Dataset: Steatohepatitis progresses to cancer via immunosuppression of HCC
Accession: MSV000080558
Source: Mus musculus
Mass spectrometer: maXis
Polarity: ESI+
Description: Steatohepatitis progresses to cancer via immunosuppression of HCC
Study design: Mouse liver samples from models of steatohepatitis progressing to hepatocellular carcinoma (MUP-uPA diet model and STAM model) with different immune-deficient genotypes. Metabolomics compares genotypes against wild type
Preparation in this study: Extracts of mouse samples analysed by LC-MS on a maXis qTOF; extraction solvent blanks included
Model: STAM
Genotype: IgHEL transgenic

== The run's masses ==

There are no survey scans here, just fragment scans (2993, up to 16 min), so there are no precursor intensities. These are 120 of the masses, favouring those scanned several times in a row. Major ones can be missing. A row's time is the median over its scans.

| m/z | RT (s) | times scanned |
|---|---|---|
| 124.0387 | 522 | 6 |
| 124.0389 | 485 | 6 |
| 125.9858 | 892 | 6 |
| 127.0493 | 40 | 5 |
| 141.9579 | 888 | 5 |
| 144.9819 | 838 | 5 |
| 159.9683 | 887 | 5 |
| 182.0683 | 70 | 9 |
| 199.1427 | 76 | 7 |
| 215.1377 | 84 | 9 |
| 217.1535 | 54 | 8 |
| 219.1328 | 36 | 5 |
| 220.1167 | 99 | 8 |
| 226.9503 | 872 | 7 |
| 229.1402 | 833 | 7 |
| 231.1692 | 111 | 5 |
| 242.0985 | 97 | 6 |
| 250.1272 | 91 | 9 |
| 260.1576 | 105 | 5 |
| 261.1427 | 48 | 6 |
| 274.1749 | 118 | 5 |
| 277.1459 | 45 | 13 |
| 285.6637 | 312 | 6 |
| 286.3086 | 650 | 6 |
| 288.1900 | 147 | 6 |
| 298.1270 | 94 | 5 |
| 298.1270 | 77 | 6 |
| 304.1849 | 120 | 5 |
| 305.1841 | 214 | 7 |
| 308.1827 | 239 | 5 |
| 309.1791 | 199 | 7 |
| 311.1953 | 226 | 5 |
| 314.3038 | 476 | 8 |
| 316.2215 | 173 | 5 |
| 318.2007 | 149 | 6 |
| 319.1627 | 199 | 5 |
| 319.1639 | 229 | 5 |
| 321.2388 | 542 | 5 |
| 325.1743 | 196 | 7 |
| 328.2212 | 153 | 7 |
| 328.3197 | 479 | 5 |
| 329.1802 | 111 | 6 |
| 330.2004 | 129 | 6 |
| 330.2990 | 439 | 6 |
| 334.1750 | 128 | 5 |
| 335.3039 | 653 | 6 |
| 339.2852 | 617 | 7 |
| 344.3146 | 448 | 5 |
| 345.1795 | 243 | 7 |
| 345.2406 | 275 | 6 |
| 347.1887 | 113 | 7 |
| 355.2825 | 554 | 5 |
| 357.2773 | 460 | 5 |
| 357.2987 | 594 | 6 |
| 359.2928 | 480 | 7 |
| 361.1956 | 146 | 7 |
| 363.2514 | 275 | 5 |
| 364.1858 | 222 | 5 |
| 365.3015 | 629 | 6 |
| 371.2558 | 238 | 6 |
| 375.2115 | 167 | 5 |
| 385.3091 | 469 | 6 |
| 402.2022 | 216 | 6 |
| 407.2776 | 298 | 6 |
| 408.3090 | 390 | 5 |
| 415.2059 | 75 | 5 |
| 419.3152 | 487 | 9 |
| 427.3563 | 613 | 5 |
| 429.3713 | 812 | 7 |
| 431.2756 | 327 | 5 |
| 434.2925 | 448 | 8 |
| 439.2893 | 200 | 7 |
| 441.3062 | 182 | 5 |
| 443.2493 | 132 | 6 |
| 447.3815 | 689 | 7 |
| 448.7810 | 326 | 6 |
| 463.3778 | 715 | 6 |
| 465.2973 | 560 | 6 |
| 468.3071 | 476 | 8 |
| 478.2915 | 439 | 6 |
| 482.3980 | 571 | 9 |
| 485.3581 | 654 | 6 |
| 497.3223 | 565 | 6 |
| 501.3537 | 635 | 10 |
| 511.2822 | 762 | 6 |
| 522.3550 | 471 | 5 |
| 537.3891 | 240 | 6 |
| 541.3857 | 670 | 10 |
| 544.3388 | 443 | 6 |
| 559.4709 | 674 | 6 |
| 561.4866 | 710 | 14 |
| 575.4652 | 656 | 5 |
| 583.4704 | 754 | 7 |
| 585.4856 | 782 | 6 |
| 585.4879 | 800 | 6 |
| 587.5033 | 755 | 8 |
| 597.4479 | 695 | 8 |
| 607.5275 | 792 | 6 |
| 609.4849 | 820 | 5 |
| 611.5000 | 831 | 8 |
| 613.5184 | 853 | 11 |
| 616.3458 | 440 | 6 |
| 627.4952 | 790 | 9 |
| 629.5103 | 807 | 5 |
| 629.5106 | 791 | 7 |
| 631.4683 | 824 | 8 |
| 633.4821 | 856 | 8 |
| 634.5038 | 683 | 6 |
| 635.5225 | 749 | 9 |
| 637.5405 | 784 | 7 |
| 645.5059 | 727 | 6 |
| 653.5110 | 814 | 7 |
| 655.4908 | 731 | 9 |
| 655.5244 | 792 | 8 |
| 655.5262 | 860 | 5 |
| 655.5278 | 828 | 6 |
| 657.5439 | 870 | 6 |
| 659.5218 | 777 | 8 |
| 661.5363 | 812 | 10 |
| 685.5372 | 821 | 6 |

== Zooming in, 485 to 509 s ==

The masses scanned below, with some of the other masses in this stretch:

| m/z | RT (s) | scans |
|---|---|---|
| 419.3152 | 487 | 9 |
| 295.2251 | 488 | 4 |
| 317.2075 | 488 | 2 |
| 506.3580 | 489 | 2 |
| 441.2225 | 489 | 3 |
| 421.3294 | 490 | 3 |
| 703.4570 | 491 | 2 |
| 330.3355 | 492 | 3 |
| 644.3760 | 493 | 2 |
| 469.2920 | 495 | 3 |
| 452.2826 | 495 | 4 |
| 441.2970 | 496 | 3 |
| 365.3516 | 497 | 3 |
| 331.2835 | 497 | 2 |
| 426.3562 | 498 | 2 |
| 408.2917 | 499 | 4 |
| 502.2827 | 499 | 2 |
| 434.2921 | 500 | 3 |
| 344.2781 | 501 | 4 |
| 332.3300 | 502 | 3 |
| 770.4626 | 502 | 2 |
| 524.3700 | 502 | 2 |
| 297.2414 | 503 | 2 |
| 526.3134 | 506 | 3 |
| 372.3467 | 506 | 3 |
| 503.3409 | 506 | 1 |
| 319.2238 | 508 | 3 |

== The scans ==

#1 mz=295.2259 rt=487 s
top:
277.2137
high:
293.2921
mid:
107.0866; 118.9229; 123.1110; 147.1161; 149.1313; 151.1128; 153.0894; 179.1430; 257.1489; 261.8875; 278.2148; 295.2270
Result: Ion formula C18H31O3+; adduct and structure open.
Peaks:
- 295.2270 precursor
- 277.2137 C18H29O2+
- 179.1430 C12H19O+
- 153.0894 C9H13O2+
- 149.1313 C11H17+
- 147.1161 C11H15+

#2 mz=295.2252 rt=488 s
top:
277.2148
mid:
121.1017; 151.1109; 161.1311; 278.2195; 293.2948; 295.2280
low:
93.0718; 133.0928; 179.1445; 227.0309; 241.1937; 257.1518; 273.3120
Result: Likely formula C18H30O3 ([M+H]+, ion C18H31O3+). Class: Fatty Acyls.
Peaks:
- 295.2280 precursor
- 277.2148 C18H29O2+
- 241.1937 C18H25+
- 161.1311 C12H17+
- 151.1109 C10H15O+
- 121.1017 C9H13+

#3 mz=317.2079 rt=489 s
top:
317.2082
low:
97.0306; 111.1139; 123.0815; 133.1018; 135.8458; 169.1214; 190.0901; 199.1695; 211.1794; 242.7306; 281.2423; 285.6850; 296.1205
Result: Comes out with scan 2, and the two masses fit one molecule, C18H30O3, as [M+H]+ there and [M+Na]+ here. Going by this scan only: Best ion formula, uncertain: C20H29O3+. A better scan would help confirm this.

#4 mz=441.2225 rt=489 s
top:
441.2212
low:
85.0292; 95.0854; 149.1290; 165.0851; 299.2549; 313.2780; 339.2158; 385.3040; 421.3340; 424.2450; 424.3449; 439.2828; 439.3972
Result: Best ion formula, uncertain: C24H34NaO6+. A better scan would help confirm this.

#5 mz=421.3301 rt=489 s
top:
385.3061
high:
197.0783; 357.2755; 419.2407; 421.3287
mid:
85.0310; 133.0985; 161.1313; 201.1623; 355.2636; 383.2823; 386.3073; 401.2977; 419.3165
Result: Ion formula C26H45O4+; adduct and structure open. Class: Steroids and steroid derivatives.
Peaks:
- 421.3287 precursor
- 385.3061 C26H41O2+
- 357.2755 C24H37O2+
- 355.2636 C24H35O2+
- 201.1623 C15H21+
- 161.1313 C12H17+
Chance of each structure for C26H44O4 [M+H]+:
- Obeticholic acid, CCC1C(O)C2C3CCC(C(C)CCC(=O)O)C3(C)CCC2C2(C)CCC(O)CC12: 0.34
- Dihomohyodeoxycholic acid, CC(CCCCC(=O)O)C1CCC2C3CC(O)C4CC(O)CCC4(C)C3CCC12C: 0.05
- CC(CC(C)C1CCC2C3C(O)C(C)C4CC(O)CCC4(C)C3CCC12C)C(=O)O: 0.05
- CCOC(=O)CCC(C)C1CCC2C3CCC4CC(O)CCC4(C)C3CC(O)C12C: 0.04
- CCOC(=O)CCC(C)C1CCC2C3CC(O)C4CC(O)CCC4(C)C3CCC12C: 0.04
- something else: 0.48

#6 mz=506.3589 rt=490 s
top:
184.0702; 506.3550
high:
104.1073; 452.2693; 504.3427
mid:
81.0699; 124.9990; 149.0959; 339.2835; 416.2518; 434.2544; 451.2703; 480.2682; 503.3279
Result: Best ion formula, uncertain: C26H53NO6P+.

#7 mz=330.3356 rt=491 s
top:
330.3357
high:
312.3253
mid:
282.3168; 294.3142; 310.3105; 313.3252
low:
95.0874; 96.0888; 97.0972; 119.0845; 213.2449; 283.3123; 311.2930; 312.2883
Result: Ion formula C20H44NO2+; adduct and structure open.

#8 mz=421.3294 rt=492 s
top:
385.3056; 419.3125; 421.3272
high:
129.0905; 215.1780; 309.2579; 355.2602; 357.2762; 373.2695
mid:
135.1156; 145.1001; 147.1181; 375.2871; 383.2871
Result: Ion formula C26H45O4+; adduct and structure open.
Peaks:
- 421.3272 precursor
- 385.3056 C26H41O2+
- 375.2871 C24H39O3+
- 373.2695 C24H37O3+
- 357.2762 C24H37O2+
- 355.2602 C24H35O2+
- 309.2579 C23H33+
- 215.1780 C16H23+
- 145.1001 C11H13+
- 135.1156 C10H15+
- 129.0905 C7H13O2+

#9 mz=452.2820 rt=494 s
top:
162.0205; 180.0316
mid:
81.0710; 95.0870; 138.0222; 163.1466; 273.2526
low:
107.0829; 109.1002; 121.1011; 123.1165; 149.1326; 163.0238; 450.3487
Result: [M+H]+ of C25H41NO4S; best candidate, uncertain: CC(=O)NC(CS(=O)CC=C(C)CCC=C(C)CCC=C(C)CCC=C(C)C)C(=O)O.
Peaks:
- 180.0316 C5H10NO4S+
- 163.1466 C12H19+
- 162.0205 C5H8NO3S+
- 149.1326 C11H17+
- 138.0222 C3H8NO3S+
- 123.1165 C9H15+
- 121.1011 C9H13+
- 109.1002 C8H13+
Chance of each structure for C25H41NO4S [M+H]+:
- CC(=O)NC(CS(=O)CC=C(C)CCC=C(C)CCC=C(C)CCC=C(C)C)C(=O)O: 0.54
- something else: 0.46

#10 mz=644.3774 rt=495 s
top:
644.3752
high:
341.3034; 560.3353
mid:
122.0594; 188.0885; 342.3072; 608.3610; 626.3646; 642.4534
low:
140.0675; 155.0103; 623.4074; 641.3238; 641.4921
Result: Likely formula C29H58NO12P ([M+H]+, ion C29H59NO12P+). A better scan would help confirm this.
Peaks:
- 644.3752 precursor
- 626.3646 C29H57NO11P+
- 560.3353 C28H51NO8P+
- 341.3034 C21H41O3+
- 155.0103 C3H8O5P+
- 122.0594 C7H8NO+
Chance of each structure for C29H58NO12P [M+H]+:
- CCCCCCCCCCCCCCCCCC(=O)OCC(O)COP(=O)(O)OCCNCC1(O)OCC(O)C(O)C1O: 0.26
- CCCCCCCCCCCCCCCCCC(=O)OC(CO)COP(=O)(O)OCCNCC1(O)OCC(O)C(O)C1O: 0.13
- something else: 0.61

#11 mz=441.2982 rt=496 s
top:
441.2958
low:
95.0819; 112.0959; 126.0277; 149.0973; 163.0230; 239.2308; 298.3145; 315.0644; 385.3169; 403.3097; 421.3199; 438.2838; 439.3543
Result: Ion formula C26H42NaO4+; adduct and structure open. Another ion of the same compound would help confirm this.

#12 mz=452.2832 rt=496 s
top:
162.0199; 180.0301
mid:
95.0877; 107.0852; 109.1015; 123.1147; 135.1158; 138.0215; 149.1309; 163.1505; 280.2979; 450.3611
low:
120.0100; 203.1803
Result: [M+H]+ of C25H41NO4S; best candidate, uncertain: CC(=O)NC(CS(=O)CC=C(C)CCC=C(C)CCC=C(C)CCC=C(C)C)C(=O)O.
Peaks:
- 280.2979 C19H38N+
- 162.0199 C5H8NO3S+
- 149.1309 C11H17+
- 138.0215 C3H8NO3S+
- 135.1158 C10H15+
- 120.0100 C3H6NO2S+
- 109.1015 C8H13+
- 107.0852 C8H11+
Chance of each structure for C25H41NO4S [M+H]+:
- CC(=O)NC(CS(=O)CC=C(C)CCC=C(C)CCC=C(C)CCC=C(C)C)C(=O)O: 0.52
- something else: 0.48

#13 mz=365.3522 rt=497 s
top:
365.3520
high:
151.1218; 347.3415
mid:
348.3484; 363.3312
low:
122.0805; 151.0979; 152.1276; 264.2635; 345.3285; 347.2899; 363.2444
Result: Likely formula C23H44N2O ([M+H]+, ion C23H45N2O+). A better scan would help confirm this.
Peaks:
- 365.3520 precursor
- 347.3415 C23H43N2+
- 151.1218 C9H15N2+

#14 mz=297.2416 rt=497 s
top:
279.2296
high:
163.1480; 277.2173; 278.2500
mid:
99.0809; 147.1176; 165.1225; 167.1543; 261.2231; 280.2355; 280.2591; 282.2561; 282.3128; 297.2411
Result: Ion formula C18H33O3+; adduct and structure open.

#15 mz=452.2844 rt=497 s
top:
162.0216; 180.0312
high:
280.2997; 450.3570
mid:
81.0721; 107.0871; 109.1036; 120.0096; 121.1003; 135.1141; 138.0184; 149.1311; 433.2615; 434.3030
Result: [M+H]+ of C25H41NO4S; best candidate, uncertain: CC(=O)NC(CS(=O)CC=C(C)CCC=C(C)CCC=C(C)CCC=C(C)C)C(=O)O.
Peaks:
- 280.2997 C19H38N+
- 180.0312 C5H10NO4S+
- 162.0216 C5H8NO3S+
- 149.1311 C11H17+
- 138.0184 C6H4NO3+
- 121.1003 C9H13+
- 120.0096 C3H6NO2S+
Chance of each structure for C25H41NO4S [M+H]+:
- CC(=O)NC(CS(=O)CC=C(C)CCC=C(C)CCC=C(C)CCC=C(C)C)C(=O)O: 0.51
- something else: 0.49

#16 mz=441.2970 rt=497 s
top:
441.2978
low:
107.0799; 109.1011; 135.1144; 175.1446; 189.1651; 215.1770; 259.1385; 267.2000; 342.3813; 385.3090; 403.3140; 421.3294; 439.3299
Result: Ion formula C26H42NaO4+; adduct and structure open. Another ion of the same compound would help confirm this.

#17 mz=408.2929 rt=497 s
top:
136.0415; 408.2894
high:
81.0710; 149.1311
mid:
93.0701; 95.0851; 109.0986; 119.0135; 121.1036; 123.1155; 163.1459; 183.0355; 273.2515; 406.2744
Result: Ion formula C24H42NO2S+; adduct and structure open. A better scan would help confirm this.

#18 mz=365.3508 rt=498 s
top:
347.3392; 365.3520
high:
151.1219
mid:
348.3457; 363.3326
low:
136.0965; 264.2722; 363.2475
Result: Likely formula C23H44N2O ([M+H]+, ion C23H45N2O+).
Peaks:
- 365.3520 precursor
- 347.3392 C23H43N2+
- 151.1219 C9H15N2+

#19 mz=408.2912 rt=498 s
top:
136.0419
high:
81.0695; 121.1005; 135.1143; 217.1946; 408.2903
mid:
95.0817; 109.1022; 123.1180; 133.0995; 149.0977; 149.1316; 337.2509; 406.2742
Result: Ion formula C24H42NO2S+; adduct and structure open. A better scan would help confirm this.

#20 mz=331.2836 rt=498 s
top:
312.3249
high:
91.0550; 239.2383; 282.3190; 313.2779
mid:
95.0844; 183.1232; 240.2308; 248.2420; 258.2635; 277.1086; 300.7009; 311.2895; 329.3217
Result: Best ion formula, uncertain: C19H39O4+.

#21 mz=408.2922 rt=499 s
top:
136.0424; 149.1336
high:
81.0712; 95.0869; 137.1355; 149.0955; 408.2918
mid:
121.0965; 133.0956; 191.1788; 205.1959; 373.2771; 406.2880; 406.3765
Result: Ion formula C24H42NO2S+; adduct and structure open. A better scan would help confirm this.

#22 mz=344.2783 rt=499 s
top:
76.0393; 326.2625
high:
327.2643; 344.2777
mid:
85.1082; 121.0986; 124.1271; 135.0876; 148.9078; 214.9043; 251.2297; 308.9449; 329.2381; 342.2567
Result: Ion formula C19H38NO4+; adduct and structure open. Some main peaks are unassigned, so the spectrum may be mixed.

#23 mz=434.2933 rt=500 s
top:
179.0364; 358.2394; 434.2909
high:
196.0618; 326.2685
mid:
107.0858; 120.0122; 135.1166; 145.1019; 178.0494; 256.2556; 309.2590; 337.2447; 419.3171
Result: [M+H]+ of C22H43NO5S; a weak lead is CCCCCCCCCCCCCCCC(=O)NC(CSCC(O)CO)C(=O)O or something close to it. Class: Carboxylic acids and derivatives.
Peaks:
- 434.2909 precursor
- 358.2394 C19H36NO3S+
- 326.2685 C19H36NO3+
- 309.2590 C20H37S+
- 196.0618 C6H14NO4S+
- 179.0364 C6H11O4S+
- 145.1019 C11H13+
- 135.1166 C10H15+
- 120.0122 C3H6NO2S+
- 107.0858 C8H11+

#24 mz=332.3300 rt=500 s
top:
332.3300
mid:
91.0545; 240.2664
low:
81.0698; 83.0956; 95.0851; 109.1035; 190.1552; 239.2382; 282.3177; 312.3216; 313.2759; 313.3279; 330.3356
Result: [M]+ of C23H42N; a weak lead is Benzyl-dimethyl-tetradecylammonium, CCCCCCCCCCCCCC[N+](C)(C)Cc1ccccc1 or something close to it.

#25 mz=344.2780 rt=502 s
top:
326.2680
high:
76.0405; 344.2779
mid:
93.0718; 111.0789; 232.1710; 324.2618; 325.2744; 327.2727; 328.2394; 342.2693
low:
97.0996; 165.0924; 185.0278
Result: Ion formula C19H38NO4+; adduct and structure open.

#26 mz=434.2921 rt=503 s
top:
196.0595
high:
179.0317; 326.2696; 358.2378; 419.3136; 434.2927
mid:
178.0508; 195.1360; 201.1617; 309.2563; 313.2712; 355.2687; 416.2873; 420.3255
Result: Likely formula C22H43NO5S ([M+H]+, ion C22H44NO5S+).

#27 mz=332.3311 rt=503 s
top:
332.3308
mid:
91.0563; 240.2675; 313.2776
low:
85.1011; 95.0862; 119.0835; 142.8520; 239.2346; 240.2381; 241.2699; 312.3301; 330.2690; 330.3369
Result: [M]+ of C23H42N; a weak lead is Benzyl-dimethyl-tetradecylammonium, CCCCCCCCCCCCCC[N+](C)(C)Cc1ccccc1 or something close to it.

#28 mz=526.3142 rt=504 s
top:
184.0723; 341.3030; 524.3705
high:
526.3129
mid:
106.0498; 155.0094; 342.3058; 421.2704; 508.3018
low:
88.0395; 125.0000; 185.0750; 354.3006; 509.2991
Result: A weak lead: LPS 18:0, C24H48NO9P, [M+H]+.
Peaks:
- 526.3129 precursor
- 508.3018 C24H47NO8P+
- 421.2704 C21H42O6P+
- 354.3006 C21H40NO3+
- 341.3030 C21H41O3+
- 184.0723 C5H15NO4P+
- 155.0094 C3H8O5P+
- 125.0000 C2H6O4P+
- 106.0498 C3H8NO3+
- 88.0395 C3H6NO2+

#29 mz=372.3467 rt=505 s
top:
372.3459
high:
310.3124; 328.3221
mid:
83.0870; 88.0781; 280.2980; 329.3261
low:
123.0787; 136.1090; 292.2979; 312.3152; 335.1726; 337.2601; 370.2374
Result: Best ion formula, uncertain: C22H46NO3+.

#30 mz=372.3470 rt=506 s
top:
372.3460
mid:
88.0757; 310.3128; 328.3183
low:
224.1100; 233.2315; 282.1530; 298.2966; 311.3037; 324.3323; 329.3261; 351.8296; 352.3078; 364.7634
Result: Best ion formula, uncertain: C22H46NO3+.

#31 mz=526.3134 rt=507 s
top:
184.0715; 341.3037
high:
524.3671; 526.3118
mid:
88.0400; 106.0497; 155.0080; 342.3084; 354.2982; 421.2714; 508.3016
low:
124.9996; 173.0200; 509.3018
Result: A weak lead: LPS 18:0, C24H48NO9P, [M+H]+.
Peaks:
- 526.3118 precursor
- 508.3016 C24H47NO8P+
- 421.2714 C21H42O6P+
- 354.2982 C21H40NO3+
- 341.3037 C21H41O3+
- 184.0715 C5H15NO4P+
- 173.0200 C3H10O6P+
- 124.9996 C2H6O4P+
- 106.0497 C3H8NO3+
- 88.0400 C3H6NO2+

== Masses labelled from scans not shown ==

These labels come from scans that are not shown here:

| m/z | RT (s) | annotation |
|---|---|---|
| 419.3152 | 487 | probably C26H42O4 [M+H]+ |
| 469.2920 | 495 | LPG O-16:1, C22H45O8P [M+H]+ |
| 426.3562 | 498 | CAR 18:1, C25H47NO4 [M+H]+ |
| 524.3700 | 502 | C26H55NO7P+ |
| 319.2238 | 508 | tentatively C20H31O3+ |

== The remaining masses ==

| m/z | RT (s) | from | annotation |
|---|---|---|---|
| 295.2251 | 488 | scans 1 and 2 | probably C18H30O3 [M+H]+ |
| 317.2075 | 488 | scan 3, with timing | tentatively C20H29O3+, though it may just be [M+Na]+ of the molecule that gives 295.2251 (C18H30O3) |
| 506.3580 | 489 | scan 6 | tentatively C26H53NO6P+ |
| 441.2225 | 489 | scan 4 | tentatively C24H34NaO6+ |
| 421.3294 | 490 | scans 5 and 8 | C26H45O4+ |
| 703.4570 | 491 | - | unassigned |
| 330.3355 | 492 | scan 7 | probably C20H44NO2+ |
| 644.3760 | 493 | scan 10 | probably C29H58NO12P [M+H]+ |
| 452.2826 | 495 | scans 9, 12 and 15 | tentatively CC(=O)NC(CS(=O)CC=C(C)CCC=C(C)CCC=C(C)CCC=C(C)C)C(=O)O, C25H41NO4S [M+H]+ |
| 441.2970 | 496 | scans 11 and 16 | probably C26H42NaO4+ |
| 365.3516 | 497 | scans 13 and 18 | probably C23H44N2O [M+H]+ |
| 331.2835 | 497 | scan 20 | tentatively C19H39O4+ |
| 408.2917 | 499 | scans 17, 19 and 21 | probably C24H42NO2S+ |
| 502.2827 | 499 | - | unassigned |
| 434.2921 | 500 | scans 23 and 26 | tentatively CCCCCCCCCCCCCCCC(=O)NC(CSCC(O)CO)C(=O)O or an isomer, C22H43NO5S [M+H]+ |
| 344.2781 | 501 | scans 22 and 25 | probably C19H38NO4+ (the spectrum may be mixed) |
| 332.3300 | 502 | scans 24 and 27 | tentatively Benzyl-dimethyl-tetradecylammonium or an isomer, C23H42N [M]+, usually a lab contaminant |
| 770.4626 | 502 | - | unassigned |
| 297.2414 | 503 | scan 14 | probably C18H33O3+ |
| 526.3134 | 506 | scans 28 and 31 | tentatively LPS 18:0, C24H48NO9P [M+H]+ |
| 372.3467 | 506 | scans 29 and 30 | tentatively C22H46NO3+ |
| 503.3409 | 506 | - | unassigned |